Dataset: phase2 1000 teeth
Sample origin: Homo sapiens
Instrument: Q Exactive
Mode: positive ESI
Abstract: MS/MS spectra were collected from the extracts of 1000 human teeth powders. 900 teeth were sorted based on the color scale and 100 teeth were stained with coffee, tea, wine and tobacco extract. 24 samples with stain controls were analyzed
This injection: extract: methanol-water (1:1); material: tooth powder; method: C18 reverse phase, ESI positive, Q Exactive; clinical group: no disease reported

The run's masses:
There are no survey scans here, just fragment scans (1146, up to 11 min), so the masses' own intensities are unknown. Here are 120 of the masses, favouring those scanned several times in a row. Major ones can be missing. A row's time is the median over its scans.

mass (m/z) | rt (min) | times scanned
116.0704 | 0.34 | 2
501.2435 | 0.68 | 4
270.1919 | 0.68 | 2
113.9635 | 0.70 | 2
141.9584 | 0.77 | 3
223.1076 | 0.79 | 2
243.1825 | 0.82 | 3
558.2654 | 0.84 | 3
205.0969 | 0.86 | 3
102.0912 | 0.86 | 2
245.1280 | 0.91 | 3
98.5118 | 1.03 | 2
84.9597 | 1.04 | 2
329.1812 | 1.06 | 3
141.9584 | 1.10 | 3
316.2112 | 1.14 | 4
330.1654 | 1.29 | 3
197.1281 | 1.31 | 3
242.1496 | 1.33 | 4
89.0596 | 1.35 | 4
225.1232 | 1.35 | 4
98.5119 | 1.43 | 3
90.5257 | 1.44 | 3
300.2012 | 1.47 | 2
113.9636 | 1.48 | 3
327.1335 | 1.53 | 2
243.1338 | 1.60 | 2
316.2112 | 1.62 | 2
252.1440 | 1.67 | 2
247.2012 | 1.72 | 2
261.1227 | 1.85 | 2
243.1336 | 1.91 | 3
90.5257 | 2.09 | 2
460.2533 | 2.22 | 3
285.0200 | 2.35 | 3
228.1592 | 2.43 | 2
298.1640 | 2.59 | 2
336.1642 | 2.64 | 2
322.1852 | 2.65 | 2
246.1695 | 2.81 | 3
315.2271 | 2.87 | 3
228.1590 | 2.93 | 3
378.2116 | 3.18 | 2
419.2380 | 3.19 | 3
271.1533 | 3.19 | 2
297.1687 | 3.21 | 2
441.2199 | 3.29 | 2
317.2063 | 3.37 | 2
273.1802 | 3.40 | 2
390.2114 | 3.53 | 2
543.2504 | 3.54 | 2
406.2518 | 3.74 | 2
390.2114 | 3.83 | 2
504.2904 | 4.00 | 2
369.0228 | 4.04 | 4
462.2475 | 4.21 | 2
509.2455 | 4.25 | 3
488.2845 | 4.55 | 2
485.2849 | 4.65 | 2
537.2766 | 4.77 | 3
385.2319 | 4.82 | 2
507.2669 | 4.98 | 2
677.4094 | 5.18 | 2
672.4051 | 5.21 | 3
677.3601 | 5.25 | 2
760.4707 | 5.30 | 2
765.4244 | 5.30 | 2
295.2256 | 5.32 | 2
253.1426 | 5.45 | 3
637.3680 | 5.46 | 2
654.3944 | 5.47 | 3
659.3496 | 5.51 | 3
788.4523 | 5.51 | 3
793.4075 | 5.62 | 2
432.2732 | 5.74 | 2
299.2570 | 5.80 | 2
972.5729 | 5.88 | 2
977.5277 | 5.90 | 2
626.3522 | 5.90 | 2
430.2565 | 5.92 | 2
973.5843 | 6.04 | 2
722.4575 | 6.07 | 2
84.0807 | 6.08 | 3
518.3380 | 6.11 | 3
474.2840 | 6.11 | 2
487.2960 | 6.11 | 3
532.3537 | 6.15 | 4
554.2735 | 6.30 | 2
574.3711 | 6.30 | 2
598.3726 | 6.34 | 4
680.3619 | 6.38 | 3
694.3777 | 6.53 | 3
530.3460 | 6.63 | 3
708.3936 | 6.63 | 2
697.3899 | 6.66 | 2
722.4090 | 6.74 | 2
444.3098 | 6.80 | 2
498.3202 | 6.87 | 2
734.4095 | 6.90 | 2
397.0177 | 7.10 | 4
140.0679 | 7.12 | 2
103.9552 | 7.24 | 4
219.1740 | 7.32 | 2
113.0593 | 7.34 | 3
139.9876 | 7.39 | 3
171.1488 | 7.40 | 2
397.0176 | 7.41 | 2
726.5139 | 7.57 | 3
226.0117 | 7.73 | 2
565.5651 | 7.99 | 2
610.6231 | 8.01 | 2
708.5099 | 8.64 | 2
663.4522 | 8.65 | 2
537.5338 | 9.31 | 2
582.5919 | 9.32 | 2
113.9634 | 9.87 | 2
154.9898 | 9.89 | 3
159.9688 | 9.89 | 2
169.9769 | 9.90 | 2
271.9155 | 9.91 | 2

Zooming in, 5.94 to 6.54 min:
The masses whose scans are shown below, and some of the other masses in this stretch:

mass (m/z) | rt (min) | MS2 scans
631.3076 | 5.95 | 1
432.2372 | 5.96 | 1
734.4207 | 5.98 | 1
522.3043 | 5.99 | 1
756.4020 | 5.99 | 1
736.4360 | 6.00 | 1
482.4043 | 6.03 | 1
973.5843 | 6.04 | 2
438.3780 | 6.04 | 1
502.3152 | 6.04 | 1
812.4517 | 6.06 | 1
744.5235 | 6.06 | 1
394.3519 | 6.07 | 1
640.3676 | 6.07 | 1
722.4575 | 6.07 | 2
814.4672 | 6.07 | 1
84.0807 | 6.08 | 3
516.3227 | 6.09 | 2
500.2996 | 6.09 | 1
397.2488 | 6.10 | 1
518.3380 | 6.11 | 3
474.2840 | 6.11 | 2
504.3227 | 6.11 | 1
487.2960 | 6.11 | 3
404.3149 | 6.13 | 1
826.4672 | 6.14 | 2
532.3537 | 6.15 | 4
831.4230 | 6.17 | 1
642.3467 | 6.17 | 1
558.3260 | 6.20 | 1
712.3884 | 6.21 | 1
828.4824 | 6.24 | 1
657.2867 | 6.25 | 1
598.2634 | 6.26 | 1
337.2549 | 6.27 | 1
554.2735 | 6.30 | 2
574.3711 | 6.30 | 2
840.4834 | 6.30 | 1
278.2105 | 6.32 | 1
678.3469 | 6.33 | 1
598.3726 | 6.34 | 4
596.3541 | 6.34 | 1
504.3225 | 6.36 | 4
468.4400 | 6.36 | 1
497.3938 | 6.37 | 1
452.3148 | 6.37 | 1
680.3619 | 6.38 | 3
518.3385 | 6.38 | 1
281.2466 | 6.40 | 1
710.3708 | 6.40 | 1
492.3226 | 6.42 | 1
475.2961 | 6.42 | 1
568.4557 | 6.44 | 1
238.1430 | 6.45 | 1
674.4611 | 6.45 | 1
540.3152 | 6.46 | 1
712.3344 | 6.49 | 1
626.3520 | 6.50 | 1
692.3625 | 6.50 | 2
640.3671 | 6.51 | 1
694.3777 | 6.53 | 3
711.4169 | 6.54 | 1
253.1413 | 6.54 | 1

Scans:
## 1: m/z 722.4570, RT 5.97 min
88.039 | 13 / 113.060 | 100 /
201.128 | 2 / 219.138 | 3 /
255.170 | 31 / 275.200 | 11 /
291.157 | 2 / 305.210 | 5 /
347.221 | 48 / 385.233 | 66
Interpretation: Fragments with one fitting formula: 113.060 C6H9O2+, 88.039 C3H6NO2+.

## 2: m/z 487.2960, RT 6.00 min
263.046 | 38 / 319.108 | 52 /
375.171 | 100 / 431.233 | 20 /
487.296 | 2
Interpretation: Tentatively CC(C)(C)c1cc2c(c(C(C)(C)C)c1)OP(=O)(O)Oc1c(cc(C(C)(C)C)cc1C(C)(C)C)C2 (C29H43O4P, [M+H]+). Class: Organic phosphoric acids and derivatives.
Structure candidates for C29H43O4P [M+H]+, most likely first: CC(C)(C)c1cc2c(c(C(C)(C)C)c1)OP(=O)(O)Oc1c(cc(C(C)(C)C)cc1C(C)(C)C)C2, p=0.54 | CC(C)(C)c1ccc2c(C(C)(C)C)c1Cc1c(C(C)(C)C)ccc(c1C(C)(C)C)OP(=O)(O)O2, p=0.04 | COP1(=O)Oc2c(cc(C(C)(C)C)cc2C(C)(C)C)-c2cc(C(C)(C)C)cc(C(C)(C)C)c2O1, p=0.04 | CC(C)(C)c1cc2c(c(C(C)(C)C)c1)Cc1c(cc(C(C)(C)C)cc1C(C)(C)C)OP(=O)(O)O2, p=0.04 | not listed, p=0.34
Peak assignments: 487.296: C29H44O4P+ (precursor) | 431.233: C25H36O4P+ loss of C4H8 | 375.171: C21H28O4P+ | 319.108: C17H20O4P+ | 263.046: C13H12O4P+

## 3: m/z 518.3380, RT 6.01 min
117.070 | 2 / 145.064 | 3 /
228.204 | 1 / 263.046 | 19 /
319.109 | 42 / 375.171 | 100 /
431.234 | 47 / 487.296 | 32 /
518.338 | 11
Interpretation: Ranked ion formulas (unconfirmed): C30H49NO4P+ 0.38. Precursor loses CH5N to 487.296.

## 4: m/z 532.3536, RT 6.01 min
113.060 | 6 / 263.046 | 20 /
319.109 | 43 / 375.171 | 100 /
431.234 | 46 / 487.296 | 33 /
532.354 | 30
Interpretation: Ranked ion formulas (unconfirmed): C31H51NO4P+ 0.41. Precursor loses C2H7N to 487.296. Fragments with one fitting formula: 113.060 C6H9O2+.

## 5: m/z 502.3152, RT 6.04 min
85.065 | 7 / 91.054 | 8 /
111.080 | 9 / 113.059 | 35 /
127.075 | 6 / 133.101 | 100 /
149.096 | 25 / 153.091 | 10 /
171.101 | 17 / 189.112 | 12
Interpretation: [M+NH4]+ of C29H40O6, probably CCCc1ccc(C2OC(C(O)CO)C3OC(c4ccc(CCC)cc4)OC(CCC)C3O2)cc1. Class: Benzene and substituted derivatives.
Structure candidates for C29H40O6 [M+NH4]+, most likely first: CCCc1ccc(C2OC(C(O)CO)C3OC(c4ccc(CCC)cc4)OC(CCC)C3O2)cc1, p=0.78 | not listed, p=0.22
Peak assignments: 189.112: C9H17O4+ | 171.101: C9H15O3+ | 153.091: C9H13O2+ | 149.096: C10H13O+ | 133.101: C10H13+ | 127.075: C7H11O2+ | 113.059: C6H9O2+ | 111.080: C7H11O+ | 91.054: C7H7+ benzyl/tropylium | 85.065: C5H9O+

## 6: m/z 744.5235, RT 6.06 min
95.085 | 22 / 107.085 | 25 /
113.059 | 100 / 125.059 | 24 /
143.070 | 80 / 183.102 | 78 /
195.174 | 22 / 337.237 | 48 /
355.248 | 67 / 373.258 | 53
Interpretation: The ion is C40H74NO11+.
Peak assignments: 373.258: C20H37O6+ | 355.248: C20H35O5+ | 337.237: C20H33O4+ | 195.174: C13H23O+ | 183.102: C10H15O3+ | 143.070: C7H11O3+ | 125.059: C7H9O2+ | 113.059: C6H9O2+ | 107.085: C8H11+ | 95.085: C7H11+

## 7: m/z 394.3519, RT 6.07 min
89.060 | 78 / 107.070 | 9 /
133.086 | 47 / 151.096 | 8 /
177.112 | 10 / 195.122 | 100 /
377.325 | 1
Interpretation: Likely formula C21H44O5 ([M+NH4]+, ion C21H48NO5+). Class: Organooxygen compounds.
Structure candidates for C21H44O5 [M+NH4]+, most likely first: 2-[2-[2-(2-tridecoxyethoxy)ethoxy]ethoxy]ethanol, CCCCCCCCCCCCCOCCOCCOCCOCCO, p=0.13 | 2-[2-[2-(2-tridecan-7-yloxyethoxy)ethoxy]ethoxy]ethanol, CCCCCCC(CCCCCC)OCCOCCOCCOCCO, p=0.06 | CCCCCCCCCCCC(C)OCCOCCOCCOCCO (in silico), p=0.04 | not listed, p=0.77
Peak assignments: 195.122: C8H19O5+ | 151.096: C6H15O4+ | 107.070: C4H11O3+

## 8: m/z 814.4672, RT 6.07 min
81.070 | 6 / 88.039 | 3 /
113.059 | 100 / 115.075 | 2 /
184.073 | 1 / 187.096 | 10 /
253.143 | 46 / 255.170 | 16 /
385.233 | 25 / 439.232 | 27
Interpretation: Fragments with one fitting formula: 113.059 C6H9O2+, 81.070 C6H9+.

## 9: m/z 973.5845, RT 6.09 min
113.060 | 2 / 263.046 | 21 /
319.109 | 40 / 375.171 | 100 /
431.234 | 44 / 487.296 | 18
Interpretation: Appears at about the same time as scan 2, and together they fit one molecule, C29H43O4P, as [M+H]+ there and [2M+H]+ here. That would make the ion C58H87O8P2+.
Peak assignments: 431.234: C25H36O4P+ | 375.171: C21H28O4P+ | 319.109: C17H20O4P+ | 263.046: C13H12O4P+

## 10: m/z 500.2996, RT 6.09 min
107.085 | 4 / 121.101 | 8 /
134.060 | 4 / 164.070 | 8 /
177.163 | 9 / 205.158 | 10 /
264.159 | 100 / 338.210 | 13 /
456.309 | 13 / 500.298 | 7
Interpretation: The ion is C29H42NO6+.
Peak assignments: 500.298: C29H42NO6+ (precursor) | 456.309: C28H42NO4+ loss of CO2 | 338.210: C22H28NO2+ | 264.159: C15H22NO3+ | 205.158: C14H21O+ | 177.163: C13H21+ | 164.070: C9H10NO2+ | 134.060: C8H8NO+ | 121.101: C9H13+ | 107.085: C8H11+

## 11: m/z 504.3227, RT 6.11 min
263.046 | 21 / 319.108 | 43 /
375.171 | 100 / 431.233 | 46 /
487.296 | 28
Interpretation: Tentatively CC(C)(C)c1cc2c(c(C(C)(C)C)c1)OP(=O)(O)Oc1c(cc(C(C)(C)C)cc1C(C)(C)C)C2 (C29H43O4P, [M+NH4]+).
Structure candidates for C29H43O4P [M+NH4]+, most likely first: CC(C)(C)c1cc2c(c(C(C)(C)C)c1)OP(=O)(O)Oc1c(cc(C(C)(C)C)cc1C(C)(C)C)C2, p=0.63 | not listed, p=0.37
Peak assignments: 487.296: C29H44O4P+ loss of NH3 | 431.233: C25H36O4P+ loss of C4H11N | 375.171: C21H28O4P+ | 319.108: C17H20O4P+ | 263.046: C13H12O4P+

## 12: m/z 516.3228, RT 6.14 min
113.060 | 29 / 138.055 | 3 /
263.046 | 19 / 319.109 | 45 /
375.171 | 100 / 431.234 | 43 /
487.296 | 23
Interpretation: Ranked ion formulas (unconfirmed): C30H47NO4P+ 0.36. Fragments with one fitting formula: 113.060 C6H9O2+.

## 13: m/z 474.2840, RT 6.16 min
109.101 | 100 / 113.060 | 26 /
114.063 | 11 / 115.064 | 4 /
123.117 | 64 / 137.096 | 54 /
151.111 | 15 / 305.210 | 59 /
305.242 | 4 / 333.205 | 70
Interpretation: Likely formula C27H36O6 ([M+NH4]+, ion C27H40NO6+).
Peak assignments: 333.205: C20H29O4+ | 305.210: C19H29O3+ | 151.111: C10H15O+ | 137.096: C9H13O+ | 123.117: C9H15+ | 113.060: C6H9O2+ | 109.101: C8H13+

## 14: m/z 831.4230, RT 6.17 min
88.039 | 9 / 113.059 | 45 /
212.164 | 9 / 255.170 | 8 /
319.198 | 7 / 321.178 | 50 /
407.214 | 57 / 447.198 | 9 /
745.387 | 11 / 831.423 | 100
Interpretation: Fragments with one fitting formula: 113.059 C6H9O2+, 88.039 C3H6NO2+.

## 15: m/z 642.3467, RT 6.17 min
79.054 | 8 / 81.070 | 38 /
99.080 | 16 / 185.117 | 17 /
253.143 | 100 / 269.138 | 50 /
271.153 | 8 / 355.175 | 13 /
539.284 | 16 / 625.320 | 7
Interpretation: Ranked ion formulas (unconfirmed): C32H52NO12+ 0.87. The first would be C32H48O12 as [M+NH4]+. If C32H52NO12+: fragments: 625.320 C32H49O12+, 539.284 C28H43O10+, 355.175 C18H27O7+, 271.153 C14H23O5+, 269.138 C14H21O5+, 253.143 C14H21O4+, 185.117 C10H17O3+, 99.080 C6H11O+, 81.070 C6H9+, 79.054 C6H7+.

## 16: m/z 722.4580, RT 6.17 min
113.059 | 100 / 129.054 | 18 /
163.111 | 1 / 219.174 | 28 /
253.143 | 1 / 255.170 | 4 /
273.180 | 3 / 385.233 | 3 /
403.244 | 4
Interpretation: Fragments with one fitting formula: 129.054 C6H9O3+, 113.059 C6H9O2+.

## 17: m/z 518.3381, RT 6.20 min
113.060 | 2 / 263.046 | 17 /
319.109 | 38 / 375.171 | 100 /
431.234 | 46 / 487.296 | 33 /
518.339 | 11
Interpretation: Ranked ion formulas (unconfirmed): C30H49NO4P+ 0.42. Precursor loses CH5N to 487.296.

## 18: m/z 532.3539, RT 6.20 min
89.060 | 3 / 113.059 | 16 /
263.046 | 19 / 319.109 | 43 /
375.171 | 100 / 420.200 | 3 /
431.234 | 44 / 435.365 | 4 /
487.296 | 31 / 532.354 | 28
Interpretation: Ranked ion formulas (unconfirmed): C31H51NO4P+ 0.75. The first would be C31H50NO4P as [M+H]+. If C31H51NO4P+: assigned ions: 487.296 C29H44O4P+, 431.234 C25H36O4P+, 375.171 C21H28O4P+, 319.109 C17H20O4P+, 263.046 C13H12O4P+. Precursor loses C2H7N to 487.296.

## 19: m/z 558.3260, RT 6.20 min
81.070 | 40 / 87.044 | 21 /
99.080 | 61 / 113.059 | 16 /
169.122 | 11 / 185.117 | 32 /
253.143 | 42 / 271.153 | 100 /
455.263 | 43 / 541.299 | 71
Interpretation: The ion is C28H48NO10+. Class: Carboxylic acids and derivatives.
Peak assignments: 541.299: C28H45O10+ loss of NH3 | 455.263: C24H39O8+ | 271.153: C14H23O5+ | 253.143: C14H21O4+ | 185.117: C10H17O3+ | 169.122: C10H17O2+ | 113.059: C6H9O2+ | 99.080: C6H11O+ | 87.044: C4H7O2+ | 81.070: C6H9+

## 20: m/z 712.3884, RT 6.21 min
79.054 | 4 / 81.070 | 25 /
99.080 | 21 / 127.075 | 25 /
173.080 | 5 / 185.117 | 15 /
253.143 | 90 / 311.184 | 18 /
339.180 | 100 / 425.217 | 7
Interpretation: Ranked ion formulas (unconfirmed): C36H58NO13+ 0.64. The first would be C36H54O13 as [M+NH4]+. If C36H58NO13+: fragment formulas: 425.217 C22H33O8+, 339.180 C18H27O6+, 311.184 C17H27O5+, 253.143 C14H21O4+, 185.117 C10H17O3+, 173.080 C8H13O4+, 127.075 C7H11O2+, 99.080 C6H11O+, 81.070 C6H9+.

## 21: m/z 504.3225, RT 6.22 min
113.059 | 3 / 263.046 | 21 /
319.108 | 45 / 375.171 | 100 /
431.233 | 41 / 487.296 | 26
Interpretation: Tentatively CC(C)(C)c1cc2c(c(C(C)(C)C)c1)OP(=O)(O)Oc1c(cc(C(C)(C)C)cc1C(C)(C)C)C2 (C29H43O4P, [M+NH4]+).
Structure candidates for C29H43O4P [M+NH4]+, most likely first: CC(C)(C)c1cc2c(c(C(C)(C)C)c1)OP(=O)(O)Oc1c(cc(C(C)(C)C)cc1C(C)(C)C)C2, p=0.63 | not listed, p=0.37
Peak assignments: 487.296: C29H44O4P+ loss of NH3 | 431.233: C25H36O4P+ loss of C4H11N | 375.171: C21H28O4P+ | 319.108: C17H20O4P+ | 263.046: C13H12O4P+

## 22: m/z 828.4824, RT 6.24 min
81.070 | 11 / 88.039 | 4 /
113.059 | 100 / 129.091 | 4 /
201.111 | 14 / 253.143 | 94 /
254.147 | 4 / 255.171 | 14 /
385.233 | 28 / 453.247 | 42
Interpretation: Fragments with one fitting formula: 113.059 C6H9O2+, 81.070 C6H9+.

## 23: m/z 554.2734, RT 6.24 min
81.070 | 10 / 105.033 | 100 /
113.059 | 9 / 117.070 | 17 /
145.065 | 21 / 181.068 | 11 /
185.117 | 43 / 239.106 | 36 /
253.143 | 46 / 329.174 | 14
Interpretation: Tentative composition C31H40NO8+.
Peak assignments: 329.174: C20H25O4+ | 253.143: C14H21O4+ | 239.106: C16H15O2+ | 185.117: C10H17O3+ | 145.065: C10H9O+ | 117.070: C9H9+ | 113.059: C6H9O2+ | 105.033: C7H5O+ | 81.070: C6H9+

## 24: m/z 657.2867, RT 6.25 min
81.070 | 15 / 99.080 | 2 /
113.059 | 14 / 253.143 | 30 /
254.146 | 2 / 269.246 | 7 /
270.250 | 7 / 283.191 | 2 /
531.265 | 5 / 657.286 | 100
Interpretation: Fragments with one fitting formula: 113.059 C6H9O2+, 99.080 C6H11O+, 81.070 C6H9+.

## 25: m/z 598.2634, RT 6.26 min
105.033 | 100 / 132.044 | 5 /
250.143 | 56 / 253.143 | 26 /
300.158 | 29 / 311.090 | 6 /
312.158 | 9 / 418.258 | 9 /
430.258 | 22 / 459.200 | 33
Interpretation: Ranked ion formulas (unconfirmed): C32H40NO10+ 0.57. If C32H40NO10+: peaks explained: 459.200 C25H31O8+, 430.258 C25H36NO5+, 418.258 C24H36NO5+, 312.158 C19H22NO3+, 311.090 C18H15O5+, 300.158 C18H22NO3+, 253.143 C14H21O4+, 250.143 C14H20NO3+, 105.033 C7H5O+.

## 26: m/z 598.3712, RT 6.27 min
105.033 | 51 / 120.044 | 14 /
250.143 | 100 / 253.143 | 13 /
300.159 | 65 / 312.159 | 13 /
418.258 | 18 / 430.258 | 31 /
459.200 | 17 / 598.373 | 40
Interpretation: Tentative composition C35H52NO7+.
Peak assignments: 598.373: C35H52NO7+ (precursor) | 430.258: C25H36NO5+ | 418.258: C24H36NO5+ | 312.159: C19H22NO3+ | 300.159: C18H22NO3+ | 253.143: C14H21O4+ | 250.143: C14H20NO3+ | 120.044: C7H6NO+ | 105.033: C7H5O+

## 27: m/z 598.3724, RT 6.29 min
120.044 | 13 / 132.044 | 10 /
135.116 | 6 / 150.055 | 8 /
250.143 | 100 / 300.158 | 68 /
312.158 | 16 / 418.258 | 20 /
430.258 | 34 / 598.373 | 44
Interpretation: Tentative composition C35H52NO7+.
Peak assignments: 598.373: C35H52NO7+ (precursor) | 430.258: C25H36NO5+ | 418.258: C24H36NO5+ | 312.158: C19H22NO3+ | 300.158: C18H22NO3+ | 250.143: C14H20NO3+ | 150.055: C8H8NO2+ | 135.116: C10H15+ | 132.044: C8H6NO+ | 120.044: C7H6NO+

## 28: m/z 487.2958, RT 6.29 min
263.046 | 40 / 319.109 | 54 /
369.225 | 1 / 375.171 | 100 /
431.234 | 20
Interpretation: Tentatively CC(C)(C)c1cc2c(c(C(C)(C)C)c1)OP(=O)(O)Oc1c(cc(C(C)(C)C)cc1C(C)(C)C)C2 (C29H43O4P, [M+H]+). Class: Organic phosphoric acids and derivatives.
Structure candidates for C29H43O4P [M+H]+, most likely first: CC(C)(C)c1cc2c(c(C(C)(C)C)c1)OP(=O)(O)Oc1c(cc(C(C)(C)C)cc1C(C)(C)C)C2, p=0.54 | CC(C)(C)c1ccc2c(C(C)(C)C)c1Cc1c(C(C)(C)C)ccc(c1C(C)(C)C)OP(=O)(O)O2, p=0.04 | COP1(=O)Oc2c(cc(C(C)(C)C)cc2C(C)(C)C)-c2cc(C(C)(C)C)cc(C(C)(C)C)c2O1, p=0.04 | CC(C)(C)c1cc2c(c(C(C)(C)C)c1)Cc1c(cc(C(C)(C)C)cc1C(C)(C)C)OP(=O)(O)O2, p=0.04 | not listed, p=0.34
Peak assignments: 431.234: C25H36O4P+ loss of C4H8 | 375.171: C21H28O4P+ | 319.109: C17H20O4P+ | 263.046: C13H12O4P+

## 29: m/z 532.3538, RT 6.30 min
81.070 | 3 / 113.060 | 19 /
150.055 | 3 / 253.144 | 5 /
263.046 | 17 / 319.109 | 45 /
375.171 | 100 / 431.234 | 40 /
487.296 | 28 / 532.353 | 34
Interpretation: Ranked ion formulas (unconfirmed): C31H51NO4P+ 0.39. Precursor loses C2H7N to 487.296. Fragments with one fitting formula: 113.060 C6H9O2+.

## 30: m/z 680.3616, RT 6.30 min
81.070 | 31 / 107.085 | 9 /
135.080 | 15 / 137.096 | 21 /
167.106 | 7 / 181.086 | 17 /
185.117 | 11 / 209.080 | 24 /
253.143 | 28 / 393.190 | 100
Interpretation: Likely formula C35H50O12 ([M+NH4]+, ion C35H54NO12+).
Peak assignments: 393.190: C21H29O7+ | 253.143: C14H21O4+ | 209.080: C11H13O4+ | 185.117: C10H17O3+ | 181.086: C10H13O3+ | 167.106: C10H15O2+ | 137.096: C9H13O+ | 135.080: C9H11O+ | 107.085: C8H11+ | 81.070: C6H9+

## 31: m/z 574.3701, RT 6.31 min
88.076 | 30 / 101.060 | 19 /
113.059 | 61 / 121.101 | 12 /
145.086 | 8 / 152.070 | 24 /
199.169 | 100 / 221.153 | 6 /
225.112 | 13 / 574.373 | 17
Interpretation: Tentative composition C33H52NO7+. A better scan would help confirm this.
Peak assignments: 574.373: C33H52NO7+ (precursor) | 225.112: C12H17O4+ | 221.153: C14H21O2+ | 199.169: C12H23O2+ | 152.070: C8H10NO2+ | 145.086: C7H13O3+ | 121.101: C9H13+ | 113.059: C6H9O2+ | 101.060: C5H9O2+ | 88.076: C4H10NO+

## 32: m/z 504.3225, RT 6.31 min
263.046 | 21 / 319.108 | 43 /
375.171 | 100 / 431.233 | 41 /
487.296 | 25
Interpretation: Tentatively CC(C)(C)c1cc2c(c(C(C)(C)C)c1)OP(=O)(O)Oc1c(cc(C(C)(C)C)cc1C(C)(C)C)C2 (C29H43O4P, [M+NH4]+).
Structure candidates for C29H43O4P [M+NH4]+, most likely first: CC(C)(C)c1cc2c(c(C(C)(C)C)c1)OP(=O)(O)Oc1c(cc(C(C)(C)C)cc1C(C)(C)C)C2, p=0.63 | not listed, p=0.37
Peak assignments: 487.296: C29H44O4P+ loss of NH3 | 431.233: C25H36O4P+ loss of C4H11N | 375.171: C21H28O4P+ | 319.108: C17H20O4P+ | 263.046: C13H12O4P+

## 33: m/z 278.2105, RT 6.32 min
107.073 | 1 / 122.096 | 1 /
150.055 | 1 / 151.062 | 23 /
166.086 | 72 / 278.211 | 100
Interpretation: 2-Ethylhexyl 4-(dimethylamino)benzoate, C17H27NO2, [M+H]+, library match (level 2). SMILES CN(C)c1ccc(C(=O)OCC(CC)CCCC)cc1 Could also be Terbucarb (CNC(=O)Oc1c(C(C)(C)C)cc(C)cc1C(C)(C)C). (Benzenoids > Benzene and substituted derivatives).
Peak assignments: 278.211: C17H28NO2+ (precursor) | 166.086: C9H12NO2+ | 151.062: C8H9NO2+• | 150.055: C8H8NO2+ | 122.096: C8H12N+

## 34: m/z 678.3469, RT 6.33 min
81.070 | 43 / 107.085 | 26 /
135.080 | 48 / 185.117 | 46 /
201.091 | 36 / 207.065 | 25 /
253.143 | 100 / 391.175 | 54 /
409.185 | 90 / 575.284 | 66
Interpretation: Ranked ion formulas (unconfirmed): C35H52NO12+ 0.76. The first would be C35H48O12 as [M+NH4]+. If C35H52NO12+: fragments: 575.284 C31H43O10+, 409.185 C21H29O8+, 391.175 C21H27O7+, 253.143 C14H21O4+, 207.065 C11H11O4+, 201.091 C13H13O2+, 185.117 C10H17O3+, 135.080 C9H11O+, 107.085 C8H11+, 81.070 C6H9+.

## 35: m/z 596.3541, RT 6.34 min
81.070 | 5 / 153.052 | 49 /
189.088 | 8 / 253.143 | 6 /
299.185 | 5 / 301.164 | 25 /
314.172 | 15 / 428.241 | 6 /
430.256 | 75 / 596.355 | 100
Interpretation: Likely formula C33H51NO7 ([M+Na]+, ion C33H51NNaO7+). Another ion of the same compound would help confirm this.
Peak assignments: 596.355: C33H51NNaO7+ (precursor) | 430.256: C23H37NNaO5+ | 314.172: C17H25NNaO3+ | 301.164: C15H25O6+ | 299.185: C16H27O5+ | 253.143: C14H21O4+ | 189.088: C10H14NaO2+ | 153.052: C6H10NaO3+ | 81.070: C6H9+

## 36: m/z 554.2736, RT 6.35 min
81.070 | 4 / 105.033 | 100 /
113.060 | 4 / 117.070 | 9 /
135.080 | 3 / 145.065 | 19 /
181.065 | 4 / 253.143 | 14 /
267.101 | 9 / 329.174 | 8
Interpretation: Tentative composition C31H40NO8+.
Peak assignments: 329.174: C20H25O4+ | 267.101: C17H15O3+ | 253.143: C14H21O4+ | 145.065: C10H9O+ | 117.070: C9H9+ | 105.033: C7H5O+

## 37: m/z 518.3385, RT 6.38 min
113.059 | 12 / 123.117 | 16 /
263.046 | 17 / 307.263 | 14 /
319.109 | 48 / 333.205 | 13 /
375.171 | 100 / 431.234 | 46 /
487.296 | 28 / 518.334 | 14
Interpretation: Ranked ion formulas (unconfirmed): C30H49NO4P+ 0.20. Precursor loses CH5N to 487.296. Fragments with one fitting formula: 123.117 C9H15+, 113.059 C6H9O2+.

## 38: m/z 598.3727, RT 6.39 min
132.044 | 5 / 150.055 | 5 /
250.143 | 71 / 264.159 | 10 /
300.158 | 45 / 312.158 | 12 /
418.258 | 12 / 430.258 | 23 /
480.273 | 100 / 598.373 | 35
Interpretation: Tentative composition C35H52NO7+.
Peak assignments: 598.373: C35H52NO7+ (precursor) | 480.273: C29H38NO5+ | 430.258: C25H36NO5+ | 418.258: C24H36NO5+ | 312.158: C19H22NO3+ | 300.158: C18H22NO3+ | 264.159: C15H22NO3+ | 250.143: C14H20NO3+ | 150.055: C8H8NO2+ | 132.044: C8H6NO+

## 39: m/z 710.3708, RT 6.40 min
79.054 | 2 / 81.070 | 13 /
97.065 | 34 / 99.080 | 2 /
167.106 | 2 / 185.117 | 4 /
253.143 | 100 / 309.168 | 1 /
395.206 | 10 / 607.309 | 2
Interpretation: Ranked ion formulas (unconfirmed): C34H57NNaO13+ 0.22; C36H56NO13+ 0.16. Fragments with one fitting formula: 97.065 C6H9O+, 81.070 C6H9+.

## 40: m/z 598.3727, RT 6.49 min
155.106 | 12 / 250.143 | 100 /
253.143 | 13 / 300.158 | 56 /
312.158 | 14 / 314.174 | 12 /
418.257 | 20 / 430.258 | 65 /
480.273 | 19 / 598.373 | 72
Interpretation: Tentative composition C35H52NO7+.
Peak assignments: 598.373: C35H52NO7+ (precursor) | 480.273: C29H38NO5+ | 430.258: C25H36NO5+ | 418.257: C24H36NO5+ | 314.174: C19H24NO3+ | 312.158: C19H22NO3+ | 300.158: C18H22NO3+ | 253.143: C14H21O4+ | 250.143: C14H20NO3+ | 155.106: C9H15O2+

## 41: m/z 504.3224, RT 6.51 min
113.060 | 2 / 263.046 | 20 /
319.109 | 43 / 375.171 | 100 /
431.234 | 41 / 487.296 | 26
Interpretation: Tentatively CC(C)(C)c1cc2c(c(C(C)(C)C)c1)OP(=O)(O)Oc1c(cc(C(C)(C)C)cc1C(C)(C)C)C2 (C29H43O4P, [M+NH4]+).
Structure candidates for C29H43O4P [M+NH4]+, most likely first: CC(C)(C)c1cc2c(c(C(C)(C)C)c1)OP(=O)(O)Oc1c(cc(C(C)(C)C)cc1C(C)(C)C)C2, p=0.63 | not listed, p=0.37
Peak assignments: 487.296: C29H44O4P+ loss of NH3 | 431.234: C25H36O4P+ loss of C4H11N | 375.171: C21H28O4P+ | 319.109: C17H20O4P+ | 263.046: C13H12O4P+

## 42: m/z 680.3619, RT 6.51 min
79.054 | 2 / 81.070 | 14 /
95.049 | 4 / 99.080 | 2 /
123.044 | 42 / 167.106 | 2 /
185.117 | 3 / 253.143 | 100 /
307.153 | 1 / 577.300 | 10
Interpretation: Tentative composition C35H54NO12+.
Peak assignments: 577.300: C31H45O10+ | 253.143: C14H21O4+ | 123.044: C7H7O2+ | 95.049: C6H7O+ | 81.070: C6H9+

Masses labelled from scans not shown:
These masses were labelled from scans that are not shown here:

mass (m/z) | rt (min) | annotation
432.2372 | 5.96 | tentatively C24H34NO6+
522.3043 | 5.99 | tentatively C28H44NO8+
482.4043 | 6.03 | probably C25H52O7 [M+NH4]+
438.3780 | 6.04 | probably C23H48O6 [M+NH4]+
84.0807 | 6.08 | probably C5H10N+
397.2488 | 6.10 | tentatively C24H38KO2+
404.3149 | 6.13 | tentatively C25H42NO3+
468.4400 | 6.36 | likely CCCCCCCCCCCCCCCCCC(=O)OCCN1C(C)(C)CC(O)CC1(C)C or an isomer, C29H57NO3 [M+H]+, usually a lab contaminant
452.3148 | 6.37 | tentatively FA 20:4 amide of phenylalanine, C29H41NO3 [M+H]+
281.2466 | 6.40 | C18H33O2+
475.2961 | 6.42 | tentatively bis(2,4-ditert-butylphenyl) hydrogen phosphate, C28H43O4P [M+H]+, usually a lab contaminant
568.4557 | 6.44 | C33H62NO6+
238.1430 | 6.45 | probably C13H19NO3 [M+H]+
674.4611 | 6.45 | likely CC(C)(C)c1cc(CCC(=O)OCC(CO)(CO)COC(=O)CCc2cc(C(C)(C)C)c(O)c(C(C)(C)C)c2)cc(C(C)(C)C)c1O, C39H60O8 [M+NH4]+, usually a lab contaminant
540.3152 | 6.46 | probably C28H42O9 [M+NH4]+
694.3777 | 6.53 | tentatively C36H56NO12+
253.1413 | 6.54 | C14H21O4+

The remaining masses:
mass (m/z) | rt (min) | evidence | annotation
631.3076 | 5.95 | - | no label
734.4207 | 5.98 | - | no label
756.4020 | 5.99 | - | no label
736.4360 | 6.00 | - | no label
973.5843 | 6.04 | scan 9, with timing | probably [2M+H]+ of the molecule that gives 487.2960 (C29H43O4P), usually a lab contaminant
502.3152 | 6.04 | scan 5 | likely CCCc1ccc(C2OC(C(O)CO)C3OC(c4ccc(CCC)cc4)OC(CCC)C3O2)cc1, C29H40O6 [M+NH4]+
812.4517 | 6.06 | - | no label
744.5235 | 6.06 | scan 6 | C40H74NO11+
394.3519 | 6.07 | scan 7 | probably C21H44O5 [M+NH4]+
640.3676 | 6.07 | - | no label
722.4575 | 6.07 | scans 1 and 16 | no label
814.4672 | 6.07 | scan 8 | no label
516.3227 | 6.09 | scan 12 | no label
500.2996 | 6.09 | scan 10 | C29H42NO6+
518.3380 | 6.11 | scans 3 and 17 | no label
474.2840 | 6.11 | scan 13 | probably C27H36O6 [M+NH4]+
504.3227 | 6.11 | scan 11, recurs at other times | tentatively CC(C)(C)c1cc2c(c(C(C)(C)C)c1)OP(=O)(O)Oc1c(cc(C(C)(C)C)cc1C(C)(C)C)C2, C29H43O4P [M+NH4]+, usually a lab contaminant (perhaps background, or a peak's tail)
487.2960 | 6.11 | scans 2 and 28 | tentatively CC(C)(C)c1cc2c(c(C(C)(C)C)c1)OP(=O)(O)Oc1c(cc(C(C)(C)C)cc1C(C)(C)C)C2, C29H43O4P [M+H]+, usually a lab contaminant
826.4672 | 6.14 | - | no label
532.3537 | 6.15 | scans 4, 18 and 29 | no label
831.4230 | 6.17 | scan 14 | no label
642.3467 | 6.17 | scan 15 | no label
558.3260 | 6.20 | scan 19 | C28H48NO10+
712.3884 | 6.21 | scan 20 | no label
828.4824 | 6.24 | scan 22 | no label
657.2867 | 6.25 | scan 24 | no label
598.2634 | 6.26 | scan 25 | no label
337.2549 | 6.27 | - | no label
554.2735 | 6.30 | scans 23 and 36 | tentatively C31H40NO8+
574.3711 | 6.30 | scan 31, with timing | probably [M+H]+ of the molecule that gives 596.3541 (C33H51NO7)
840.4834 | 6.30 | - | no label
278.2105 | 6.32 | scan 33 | putatively 2-Ethylhexyl 4-(dimethylamino)benzoate or an isomer, C17H27NO2 [M+H]+
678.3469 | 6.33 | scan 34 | no label
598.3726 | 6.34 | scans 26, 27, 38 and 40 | tentatively C35H52NO7+
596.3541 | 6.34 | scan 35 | probably C33H51NO7 [M+Na]+
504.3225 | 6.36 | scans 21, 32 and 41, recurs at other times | tentatively CC(C)(C)c1cc2c(c(C(C)(C)C)c1)OP(=O)(O)Oc1c(cc(C(C)(C)C)cc1C(C)(C)C)C2, C29H43O4P [M+NH4]+, usually a lab contaminant (perhaps background, or a peak's tail)
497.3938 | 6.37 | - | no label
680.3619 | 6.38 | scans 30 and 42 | probably C35H50O12 [M+NH4]+
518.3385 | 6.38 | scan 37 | no label
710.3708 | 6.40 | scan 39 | no label
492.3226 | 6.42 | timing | probably [M+NH4]+ of the molecule that gives 475.2961 (C28H43O4P), usually a lab contaminant
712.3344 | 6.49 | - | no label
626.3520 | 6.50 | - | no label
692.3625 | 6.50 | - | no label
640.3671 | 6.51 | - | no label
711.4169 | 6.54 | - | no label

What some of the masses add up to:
- At 6.11 min, 2 masses probably come from one molecule, tentatively CC(C)(C)c1cc2c(c(C(C)(C)C)c1)OP(=O)(O)Oc1c(cc(C(C)(C)C)cc1C(C)(C)C)C2 (C29H43O4P), usually a lab contaminant: 487.2960 [M+H]+ and 973.5843 [2M+H]+.
- At 6.34 min, 2 masses probably come from one molecule, C33H51NO7: 596.3541 [M+Na]+ and 574.3711 [M+H]+.
- At 6.42 min, 2 masses probably come from one molecule, tentatively bis(2,4-ditert-butylphenyl) hydrogen phosphate (C28H43O4P), usually a lab contaminant: 475.2961 [M+H]+ and 492.3226 [M+NH4]+.